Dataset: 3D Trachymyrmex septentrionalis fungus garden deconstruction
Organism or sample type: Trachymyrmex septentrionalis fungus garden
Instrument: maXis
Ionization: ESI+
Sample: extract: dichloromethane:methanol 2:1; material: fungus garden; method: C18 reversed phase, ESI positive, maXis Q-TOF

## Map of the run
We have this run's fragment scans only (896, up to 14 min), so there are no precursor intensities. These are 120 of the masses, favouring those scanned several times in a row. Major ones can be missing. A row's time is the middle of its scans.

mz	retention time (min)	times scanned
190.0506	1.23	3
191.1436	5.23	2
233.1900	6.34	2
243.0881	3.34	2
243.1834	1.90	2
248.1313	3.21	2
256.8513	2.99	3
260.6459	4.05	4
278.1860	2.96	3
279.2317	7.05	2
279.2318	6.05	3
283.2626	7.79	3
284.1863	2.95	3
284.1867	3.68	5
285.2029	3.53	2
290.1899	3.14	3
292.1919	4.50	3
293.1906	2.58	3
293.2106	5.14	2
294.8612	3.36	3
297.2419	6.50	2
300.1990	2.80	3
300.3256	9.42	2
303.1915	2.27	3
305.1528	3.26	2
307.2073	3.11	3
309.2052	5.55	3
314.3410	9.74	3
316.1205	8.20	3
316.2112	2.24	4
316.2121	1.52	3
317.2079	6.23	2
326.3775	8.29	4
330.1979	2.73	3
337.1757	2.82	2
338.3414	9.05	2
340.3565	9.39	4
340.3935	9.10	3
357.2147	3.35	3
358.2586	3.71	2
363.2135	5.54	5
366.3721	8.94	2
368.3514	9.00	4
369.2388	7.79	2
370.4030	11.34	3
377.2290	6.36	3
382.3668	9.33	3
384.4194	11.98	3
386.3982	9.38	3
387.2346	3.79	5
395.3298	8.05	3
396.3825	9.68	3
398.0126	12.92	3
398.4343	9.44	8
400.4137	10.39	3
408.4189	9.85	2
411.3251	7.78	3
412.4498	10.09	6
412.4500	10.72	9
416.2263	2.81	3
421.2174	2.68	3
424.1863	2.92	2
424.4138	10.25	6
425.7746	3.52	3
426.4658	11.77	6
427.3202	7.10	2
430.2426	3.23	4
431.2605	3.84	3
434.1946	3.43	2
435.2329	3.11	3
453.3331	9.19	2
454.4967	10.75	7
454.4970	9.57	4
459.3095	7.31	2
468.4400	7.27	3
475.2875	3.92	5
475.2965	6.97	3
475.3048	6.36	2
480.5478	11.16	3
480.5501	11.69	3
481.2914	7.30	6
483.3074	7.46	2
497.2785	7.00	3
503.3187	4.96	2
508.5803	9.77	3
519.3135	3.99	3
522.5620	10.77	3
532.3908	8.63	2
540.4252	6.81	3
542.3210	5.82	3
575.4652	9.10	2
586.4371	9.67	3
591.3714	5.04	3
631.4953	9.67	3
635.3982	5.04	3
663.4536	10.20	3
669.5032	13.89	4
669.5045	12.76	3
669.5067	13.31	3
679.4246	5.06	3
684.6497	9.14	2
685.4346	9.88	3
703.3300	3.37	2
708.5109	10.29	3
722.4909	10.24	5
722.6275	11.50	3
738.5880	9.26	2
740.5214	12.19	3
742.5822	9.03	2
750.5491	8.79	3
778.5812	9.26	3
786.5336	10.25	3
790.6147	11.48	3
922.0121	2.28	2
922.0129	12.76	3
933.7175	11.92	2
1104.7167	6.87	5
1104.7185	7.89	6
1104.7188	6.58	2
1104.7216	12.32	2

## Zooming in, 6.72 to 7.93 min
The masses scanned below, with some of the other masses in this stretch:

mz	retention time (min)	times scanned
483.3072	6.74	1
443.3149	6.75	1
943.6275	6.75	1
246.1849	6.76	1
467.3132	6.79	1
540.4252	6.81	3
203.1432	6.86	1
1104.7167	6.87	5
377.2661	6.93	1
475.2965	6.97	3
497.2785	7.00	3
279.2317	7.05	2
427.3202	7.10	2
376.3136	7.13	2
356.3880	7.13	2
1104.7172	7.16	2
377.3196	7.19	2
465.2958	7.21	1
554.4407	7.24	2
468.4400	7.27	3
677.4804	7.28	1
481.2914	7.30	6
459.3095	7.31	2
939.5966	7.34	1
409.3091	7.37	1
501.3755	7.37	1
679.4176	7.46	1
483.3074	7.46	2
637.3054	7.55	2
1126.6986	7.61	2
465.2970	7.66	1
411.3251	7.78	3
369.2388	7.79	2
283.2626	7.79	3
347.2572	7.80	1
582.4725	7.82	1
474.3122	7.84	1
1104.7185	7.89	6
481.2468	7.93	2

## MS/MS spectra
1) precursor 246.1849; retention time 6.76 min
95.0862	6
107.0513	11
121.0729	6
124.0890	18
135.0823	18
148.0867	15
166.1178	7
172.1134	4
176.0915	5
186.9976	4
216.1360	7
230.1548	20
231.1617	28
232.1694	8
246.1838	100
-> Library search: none. No confident formula. Fragments with one fitting formula: 172.1134 C12H14N+, 95.0862 C7H11+.

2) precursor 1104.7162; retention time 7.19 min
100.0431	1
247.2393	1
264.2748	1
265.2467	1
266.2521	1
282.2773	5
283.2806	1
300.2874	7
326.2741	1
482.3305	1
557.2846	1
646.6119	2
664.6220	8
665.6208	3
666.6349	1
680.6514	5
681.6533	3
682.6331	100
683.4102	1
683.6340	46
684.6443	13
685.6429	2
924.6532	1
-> [M+H]+ of C54H106NO19P; a weak lead is MIPC-D (C24), CCCCCCCCCCCCCCCCCCCCCC(O)C(O)C(=O)NC(COP(=O)(O)OC1C(O)C(O)C(O)C(O)C1OC1OC(CO)C(O)C(O)C1O)C(O)C(O)CCCCCCCCCCCCCC or something close to it.
Possible structures for C54H106NO19P [M+H]+ (probability): MIPC-D (C24), CCCCCCCCCCCCCCCCCCCCCC(O)C(O)C(=O)NC(COP(=O)(O)OC1C(O)C(O)C(O)C(O)C1OC1OC(CO)C(O)C(O)C1O)C(O)C(O)CCCCCCCCCCCCCC: 0.17; something else: 0.83
Fragment ions: m/z 684.6443 C42H87NO3P+

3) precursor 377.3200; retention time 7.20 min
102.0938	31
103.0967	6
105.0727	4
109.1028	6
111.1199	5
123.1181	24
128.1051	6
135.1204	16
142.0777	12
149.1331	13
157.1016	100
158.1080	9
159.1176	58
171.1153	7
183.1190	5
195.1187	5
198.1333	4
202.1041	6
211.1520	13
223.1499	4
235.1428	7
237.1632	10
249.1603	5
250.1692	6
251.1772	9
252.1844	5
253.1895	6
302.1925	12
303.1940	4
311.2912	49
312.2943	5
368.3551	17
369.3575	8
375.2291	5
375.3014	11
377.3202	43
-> Ion formula probably C28H41+. A better scan would help confirm this.
Fragment ions: m/z 123.1181 C9H15+; m/z 142.0777 C11H10+•; m/z 149.1331 C11H17+; m/z 157.1016 C12H13+; m/z 159.1176 C12H15+; m/z 195.1187 C15H15+; m/z 223.1499 C17H19+; m/z 237.1632 C18H21+; m/z 377.3202 precursor

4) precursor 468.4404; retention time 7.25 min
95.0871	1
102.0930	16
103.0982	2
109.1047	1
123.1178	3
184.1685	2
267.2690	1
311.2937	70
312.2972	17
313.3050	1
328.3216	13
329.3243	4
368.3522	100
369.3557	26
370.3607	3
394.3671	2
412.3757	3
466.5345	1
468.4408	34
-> [M+H]+ of C29H57NO3; a weak lead is CCCCCCCCCCCCCCCCCC(=O)OCCN1C(C)(C)CC(O)CC1(C)C or something close to it. Class: Fatty Acyls.
Fragment ions: m/z 311.2937 C20H39O2+; m/z 328.3216 C20H42NO2+; m/z 368.3522 C23H46NO2+; m/z 468.4408 precursor

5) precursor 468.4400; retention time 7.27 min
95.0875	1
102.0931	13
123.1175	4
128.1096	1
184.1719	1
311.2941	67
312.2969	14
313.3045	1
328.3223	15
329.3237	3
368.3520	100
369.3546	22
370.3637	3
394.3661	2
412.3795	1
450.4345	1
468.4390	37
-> [M+H]+ of C29H57NO3; a weak lead is CCCCCCCCCCCCCCCCCC(=O)OCCN1C(C)(C)CC(O)CC1(C)C or something close to it. Class: Fatty Acyls.
Fragment ions: m/z 311.2941 C20H39O2+; m/z 328.3223 C20H42NO2+; m/z 368.3520 C23H46NO2+; m/z 468.4390 precursor

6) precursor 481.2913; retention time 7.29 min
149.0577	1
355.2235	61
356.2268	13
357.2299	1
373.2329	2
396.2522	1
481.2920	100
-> Ion C28H42NaO5+, likely [M+Na]+ of C28H42O5; structure open. A better scan would help confirm this.
Possible structures for C28H42O5 [M+Na]+ (probability): Chaxine B, CC(C)C(C)C=CC(C)C1CCC2C(=CC(=O)OC3(C)CCC(O)CC3=O)C(=O)CCC21C: 0.29; something else: 0.71
Fragment ions: m/z 355.2235 C21H32NaO3+; m/z 481.2920 precursor

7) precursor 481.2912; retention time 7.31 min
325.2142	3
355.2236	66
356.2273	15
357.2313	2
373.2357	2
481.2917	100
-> Ion C28H42NaO5+, likely [M+Na]+ of C28H42O5; structure open. A better scan would help confirm this.
Possible structures for C28H42O5 [M+Na]+ (probability): Chaxine B, CC(C)C(C)C=CC(C)C1CCC2C(=CC(=O)OC3(C)CCC(O)CC3=O)C(=O)CCC21C: 0.29; something else: 0.71
Fragment ions: m/z 355.2236 C21H32NaO3+; m/z 481.2917 precursor

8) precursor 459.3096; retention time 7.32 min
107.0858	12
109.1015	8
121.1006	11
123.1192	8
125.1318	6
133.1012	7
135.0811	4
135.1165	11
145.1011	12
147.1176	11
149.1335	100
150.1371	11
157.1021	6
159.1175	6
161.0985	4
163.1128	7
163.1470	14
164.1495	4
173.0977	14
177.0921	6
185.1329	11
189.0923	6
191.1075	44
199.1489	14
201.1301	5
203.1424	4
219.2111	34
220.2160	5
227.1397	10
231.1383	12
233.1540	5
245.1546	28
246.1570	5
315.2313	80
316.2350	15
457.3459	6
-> Comes out with scan 6, and the two masses fit one molecule, C28H42O5, as [M+Na]+ there and [M+H]+ here. That would make the ion C28H43O5+.
Possible structures for C28H42O5 [M+H]+ (probability): Chaxine B, CC(C)C(C)C=CC(C)C1CCC2C(=CC(=O)OC3(C)CCC(O)CC3=O)C(=O)CCC21C: 0.19; something else: 0.81
Fragment ions: m/z 107.0858 C8H11+; m/z 109.1015 C8H13+; m/z 121.1006 C9H13+; m/z 133.1012 C10H13+; m/z 135.0811 C9H11O+; m/z 135.1165 C10H15+; m/z 145.1011 C11H13+; m/z 147.1176 C11H15+; m/z 149.1335 C11H17+; m/z 157.1021 C12H13+; m/z 159.1175 C12H15+; m/z 163.1128 C11H15O+; m/z 173.0977 C12H13O+; m/z 177.0921 C11H13O2+; m/z 185.1329 C14H17+; m/z 189.0923 C12H13O2+; m/z 191.1075 C12H15O2+; m/z 199.1489 C15H19+; m/z 203.1424 C14H19O+; m/z 219.2111 C16H27+; m/z 231.1383 C15H19O2+; m/z 233.1540 C15H21O2+; m/z 245.1546 C16H21O2+; m/z 315.2313 C21H31O2+

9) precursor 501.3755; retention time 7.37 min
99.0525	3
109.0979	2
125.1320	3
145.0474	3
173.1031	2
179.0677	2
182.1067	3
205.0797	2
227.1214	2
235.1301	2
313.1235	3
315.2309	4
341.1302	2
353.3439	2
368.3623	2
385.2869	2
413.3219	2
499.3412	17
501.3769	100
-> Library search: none. No confident formula. Fragments with one fitting formula: 173.1031 C6H13N4O2+, 125.1320 C9H17+.

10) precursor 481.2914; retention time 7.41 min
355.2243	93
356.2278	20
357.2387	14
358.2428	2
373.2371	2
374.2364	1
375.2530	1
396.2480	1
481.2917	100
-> Ion C28H42NaO5+, likely [M+Na]+ of C28H42O5; structure open. Class: Prenol lipids.
Fragment ions: m/z 355.2243 C21H32NaO3+; m/z 481.2917 precursor

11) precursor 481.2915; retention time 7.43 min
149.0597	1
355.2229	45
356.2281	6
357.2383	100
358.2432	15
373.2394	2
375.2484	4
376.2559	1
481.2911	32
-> Ion formula probably C28H42NaO5+. A better scan would help confirm this.

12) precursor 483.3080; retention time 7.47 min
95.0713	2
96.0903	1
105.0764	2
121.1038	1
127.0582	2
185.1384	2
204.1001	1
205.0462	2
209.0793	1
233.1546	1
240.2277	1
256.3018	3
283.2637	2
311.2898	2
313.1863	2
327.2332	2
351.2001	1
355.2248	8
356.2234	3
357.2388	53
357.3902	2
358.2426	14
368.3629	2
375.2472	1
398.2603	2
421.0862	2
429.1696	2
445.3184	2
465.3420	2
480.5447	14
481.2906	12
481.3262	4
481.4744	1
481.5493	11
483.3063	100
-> Ion formula probably C28H44NaO5+. A better scan would help confirm this.

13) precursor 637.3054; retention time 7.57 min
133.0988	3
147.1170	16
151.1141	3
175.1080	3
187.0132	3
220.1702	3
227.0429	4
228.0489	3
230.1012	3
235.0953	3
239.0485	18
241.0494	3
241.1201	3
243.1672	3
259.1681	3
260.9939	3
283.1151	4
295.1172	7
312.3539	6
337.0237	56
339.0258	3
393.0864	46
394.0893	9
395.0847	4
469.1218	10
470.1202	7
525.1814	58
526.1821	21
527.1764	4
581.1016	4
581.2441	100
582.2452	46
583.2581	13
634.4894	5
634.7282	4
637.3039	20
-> Ion formula probably C33H51O8P2+.
Possible structures for C33H50O8P2 [M+H]+ (probability): CC(C)(C)c1ccc(OP2(=O)OCC3(CO2)COP(=O)(Oc2ccc(C(C)(C)C)cc2C(C)(C)C)OC3)c(C(C)(C)C)c1: 0.47; something else: 0.53
Fragment ions: m/z 147.1170 C11H15+; m/z 393.0864 C15H23O8P2+; m/z 469.1218 C21H27O8P2+; m/z 525.1814 C25H35O8P2+; m/z 581.2441 C29H43O8P2+; m/z 583.2581 C29H45O8P2+; m/z 637.3039 precursor

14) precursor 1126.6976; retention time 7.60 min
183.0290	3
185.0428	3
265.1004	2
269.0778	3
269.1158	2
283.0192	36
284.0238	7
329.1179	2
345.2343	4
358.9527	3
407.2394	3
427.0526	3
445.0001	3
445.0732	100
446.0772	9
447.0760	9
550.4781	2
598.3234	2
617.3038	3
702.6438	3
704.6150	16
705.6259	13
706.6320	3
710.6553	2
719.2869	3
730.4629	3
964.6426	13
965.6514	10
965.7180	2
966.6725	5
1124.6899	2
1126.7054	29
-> Ion formula probably C54H106NNaO19P+.
Possible structures for C54H106NO19P [M+Na]+ (probability): MIPC-D (C24), CCCCCCCCCCCCCCCCCCCCCC(O)C(O)C(=O)NC(COP(=O)(O)OC1C(O)C(O)C(O)C(O)C1OC1OC(CO)C(O)C(O)C1O)C(O)C(O)CCCCCCCCCCCCCC: 0.11; something else: 0.89
Fragment ions: m/z 283.0192 C6H13NaO9P+; m/z 705.6259 C41H85O8+; m/z 1126.7054 precursor

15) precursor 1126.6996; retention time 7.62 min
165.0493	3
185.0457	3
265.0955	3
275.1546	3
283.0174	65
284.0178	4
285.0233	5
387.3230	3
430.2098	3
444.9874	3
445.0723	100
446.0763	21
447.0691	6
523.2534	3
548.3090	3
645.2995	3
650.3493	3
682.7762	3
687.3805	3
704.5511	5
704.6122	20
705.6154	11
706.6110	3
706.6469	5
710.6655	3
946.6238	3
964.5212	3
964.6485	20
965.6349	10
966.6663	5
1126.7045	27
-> Ion formula probably C54H106NNaO19P+. A better scan would help confirm this.
Possible structures for C54H106NO19P [M+Na]+ (probability): MIPC-D (C24), CCCCCCCCCCCCCCCCCCCCCC(O)C(O)C(=O)NC(COP(=O)(O)OC1C(O)C(O)C(O)C(O)C1OC1OC(CO)C(O)C(O)C1O)C(O)C(O)CCCCCCCCCCCCCC: 0.16; something else: 0.84
Fragment ions: m/z 705.6154 C41H86O6P+; m/z 964.6485 C48H96NNaO14P+; m/z 1126.7045 precursor

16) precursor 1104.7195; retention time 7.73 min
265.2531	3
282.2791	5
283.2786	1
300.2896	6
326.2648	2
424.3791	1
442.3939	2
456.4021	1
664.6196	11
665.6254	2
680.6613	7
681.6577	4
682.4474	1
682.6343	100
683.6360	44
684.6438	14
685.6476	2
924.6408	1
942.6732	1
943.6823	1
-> [M+H]+ of C54H106NO19P; a weak lead is MIPC-D (C24), CCCCCCCCCCCCCCCCCCCCCC(O)C(O)C(=O)NC(COP(=O)(O)OC1C(O)C(O)C(O)C(O)C1OC1OC(CO)C(O)C(O)C1O)C(O)C(O)CCCCCCCCCCCCCC or something close to it.
Possible structures for C54H106NO19P [M+H]+ (probability): MIPC-D (C24), CCCCCCCCCCCCCCCCCCCCCC(O)C(O)C(=O)NC(COP(=O)(O)OC1C(O)C(O)C(O)C(O)C1OC1OC(CO)C(O)C(O)C1O)C(O)C(O)CCCCCCCCCCCCCC: 0.17; something else: 0.83
Fragment ions: m/z 282.2791 C18H36NO+; m/z 300.2896 C18H38NO2+; m/z 682.6343 C42H84NO5+; m/z 684.6438 C42H87NO3P+

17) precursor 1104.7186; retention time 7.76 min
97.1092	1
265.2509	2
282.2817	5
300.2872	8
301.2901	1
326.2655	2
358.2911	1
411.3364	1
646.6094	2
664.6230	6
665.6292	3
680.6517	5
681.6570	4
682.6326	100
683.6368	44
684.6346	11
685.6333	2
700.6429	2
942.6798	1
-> [M+H]+ of C54H106NO19P; a weak lead is MIPC-D (C24), CCCCCCCCCCCCCCCCCCCCCC(O)C(O)C(=O)NC(COP(=O)(O)OC1C(O)C(O)C(O)C(O)C1OC1OC(CO)C(O)C(O)C1O)C(O)C(O)CCCCCCCCCCCCCC or something close to it.
Possible structures for C54H106NO19P [M+H]+ (probability): MIPC-D (C24), CCCCCCCCCCCCCCCCCCCCCC(O)C(O)C(=O)NC(COP(=O)(O)OC1C(O)C(O)C(O)C(O)C1OC1OC(CO)C(O)C(O)C1O)C(O)C(O)CCCCCCCCCCCCCC: 0.17; something else: 0.83
Fragment ions: m/z 282.2817 C18H36NO+; m/z 664.6230 C42H82NO4+

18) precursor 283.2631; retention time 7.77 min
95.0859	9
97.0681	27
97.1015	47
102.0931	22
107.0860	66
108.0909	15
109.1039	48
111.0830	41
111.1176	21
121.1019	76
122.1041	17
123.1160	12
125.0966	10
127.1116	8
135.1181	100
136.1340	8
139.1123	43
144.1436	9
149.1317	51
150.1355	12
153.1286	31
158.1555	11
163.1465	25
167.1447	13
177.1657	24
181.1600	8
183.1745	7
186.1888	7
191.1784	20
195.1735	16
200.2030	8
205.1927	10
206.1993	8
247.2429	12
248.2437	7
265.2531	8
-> The ion is C18H35O2+. A better scan would help confirm this.
Fragment ions: m/z 95.0859 C7H11+; m/z 97.1015 C7H13+; m/z 107.0860 C8H11+; m/z 111.1176 C8H15+; m/z 121.1019 C9H13+; m/z 125.0966 C8H13O+; m/z 127.1116 C8H15O+; m/z 135.1181 C10H15+; m/z 139.1123 C9H15O+; m/z 153.1286 C10H17O+; m/z 167.1447 C11H19O+; m/z 181.1600 C12H21O+; m/z 183.1745 C12H23O+; m/z 247.2429 C18H31+; m/z 265.2531 C18H33O+

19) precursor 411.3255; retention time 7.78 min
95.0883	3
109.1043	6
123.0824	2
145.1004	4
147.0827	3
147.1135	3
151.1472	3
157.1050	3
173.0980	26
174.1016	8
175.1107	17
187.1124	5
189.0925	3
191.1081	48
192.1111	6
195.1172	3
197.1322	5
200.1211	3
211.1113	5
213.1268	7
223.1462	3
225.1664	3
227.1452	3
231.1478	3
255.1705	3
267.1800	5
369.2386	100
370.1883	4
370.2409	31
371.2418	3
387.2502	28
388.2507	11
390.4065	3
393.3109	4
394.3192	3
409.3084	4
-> Ion formula probably C28H43O2+. A better scan would help confirm this. Some main peaks are unassigned, so the spectrum may be mixed.

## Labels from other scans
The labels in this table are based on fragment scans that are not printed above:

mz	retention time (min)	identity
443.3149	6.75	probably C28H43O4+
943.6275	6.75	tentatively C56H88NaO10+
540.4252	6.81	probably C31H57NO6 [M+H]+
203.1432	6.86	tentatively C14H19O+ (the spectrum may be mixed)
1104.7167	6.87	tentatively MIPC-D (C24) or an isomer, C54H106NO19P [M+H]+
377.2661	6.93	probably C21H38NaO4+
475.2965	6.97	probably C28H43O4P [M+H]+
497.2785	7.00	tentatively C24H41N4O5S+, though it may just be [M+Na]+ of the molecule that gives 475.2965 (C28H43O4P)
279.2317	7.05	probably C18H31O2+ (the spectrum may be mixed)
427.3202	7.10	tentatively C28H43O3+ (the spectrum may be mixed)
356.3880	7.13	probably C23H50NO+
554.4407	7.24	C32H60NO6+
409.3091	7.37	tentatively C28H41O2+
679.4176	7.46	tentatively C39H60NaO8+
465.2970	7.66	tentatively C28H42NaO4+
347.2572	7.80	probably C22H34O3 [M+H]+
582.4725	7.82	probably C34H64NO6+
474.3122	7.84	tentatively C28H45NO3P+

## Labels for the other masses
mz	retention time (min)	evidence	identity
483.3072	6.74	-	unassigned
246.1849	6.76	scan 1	unassigned
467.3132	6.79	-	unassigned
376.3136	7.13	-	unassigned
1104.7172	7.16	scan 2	tentatively MIPC-D (C24) or an isomer, C54H106NO19P [M+H]+
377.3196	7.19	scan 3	tentatively C28H41+
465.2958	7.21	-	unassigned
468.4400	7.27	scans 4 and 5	tentatively CCCCCCCCCCCCCCCCCC(=O)OCCN1C(C)(C)CC(O)CC1(C)C or an isomer, C29H57NO3 [M+H]+, usually a lab contaminant
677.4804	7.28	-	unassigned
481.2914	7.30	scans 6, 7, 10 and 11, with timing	probably [M+Na]+ of the molecule that gives 459.3095 (C28H42O5)
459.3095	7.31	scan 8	probably C28H42O5 [M+H]+
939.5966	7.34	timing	probably [2M+Na]+ of the molecule that gives 459.3095 (C28H42O5)
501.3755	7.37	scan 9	unassigned
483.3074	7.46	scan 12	tentatively C28H44NaO5+
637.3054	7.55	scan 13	tentatively C33H51O8P2+
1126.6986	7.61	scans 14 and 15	tentatively C54H106NNaO19P+
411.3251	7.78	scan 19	tentatively C28H43O2+ (the spectrum may be mixed)
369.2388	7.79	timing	probably [M+Na]+ of the molecule that gives 347.2572 (C22H34O3)
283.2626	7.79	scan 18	probably C18H35O2+
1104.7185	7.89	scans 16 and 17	tentatively MIPC-D (C24) or an isomer, C54H106NO19P [M+H]+
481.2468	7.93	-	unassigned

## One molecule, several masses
- At 7.31 min, 3 masses probably come from one molecule, C28H42O5: 459.3095 [M+H]+, 481.2914 [M+Na]+ and 939.5966 [2M+Na]+.
- At 7.80 min, 2 masses probably come from one molecule, C22H34O3: 347.2572 [M+H]+ and 369.2388 [M+Na]+.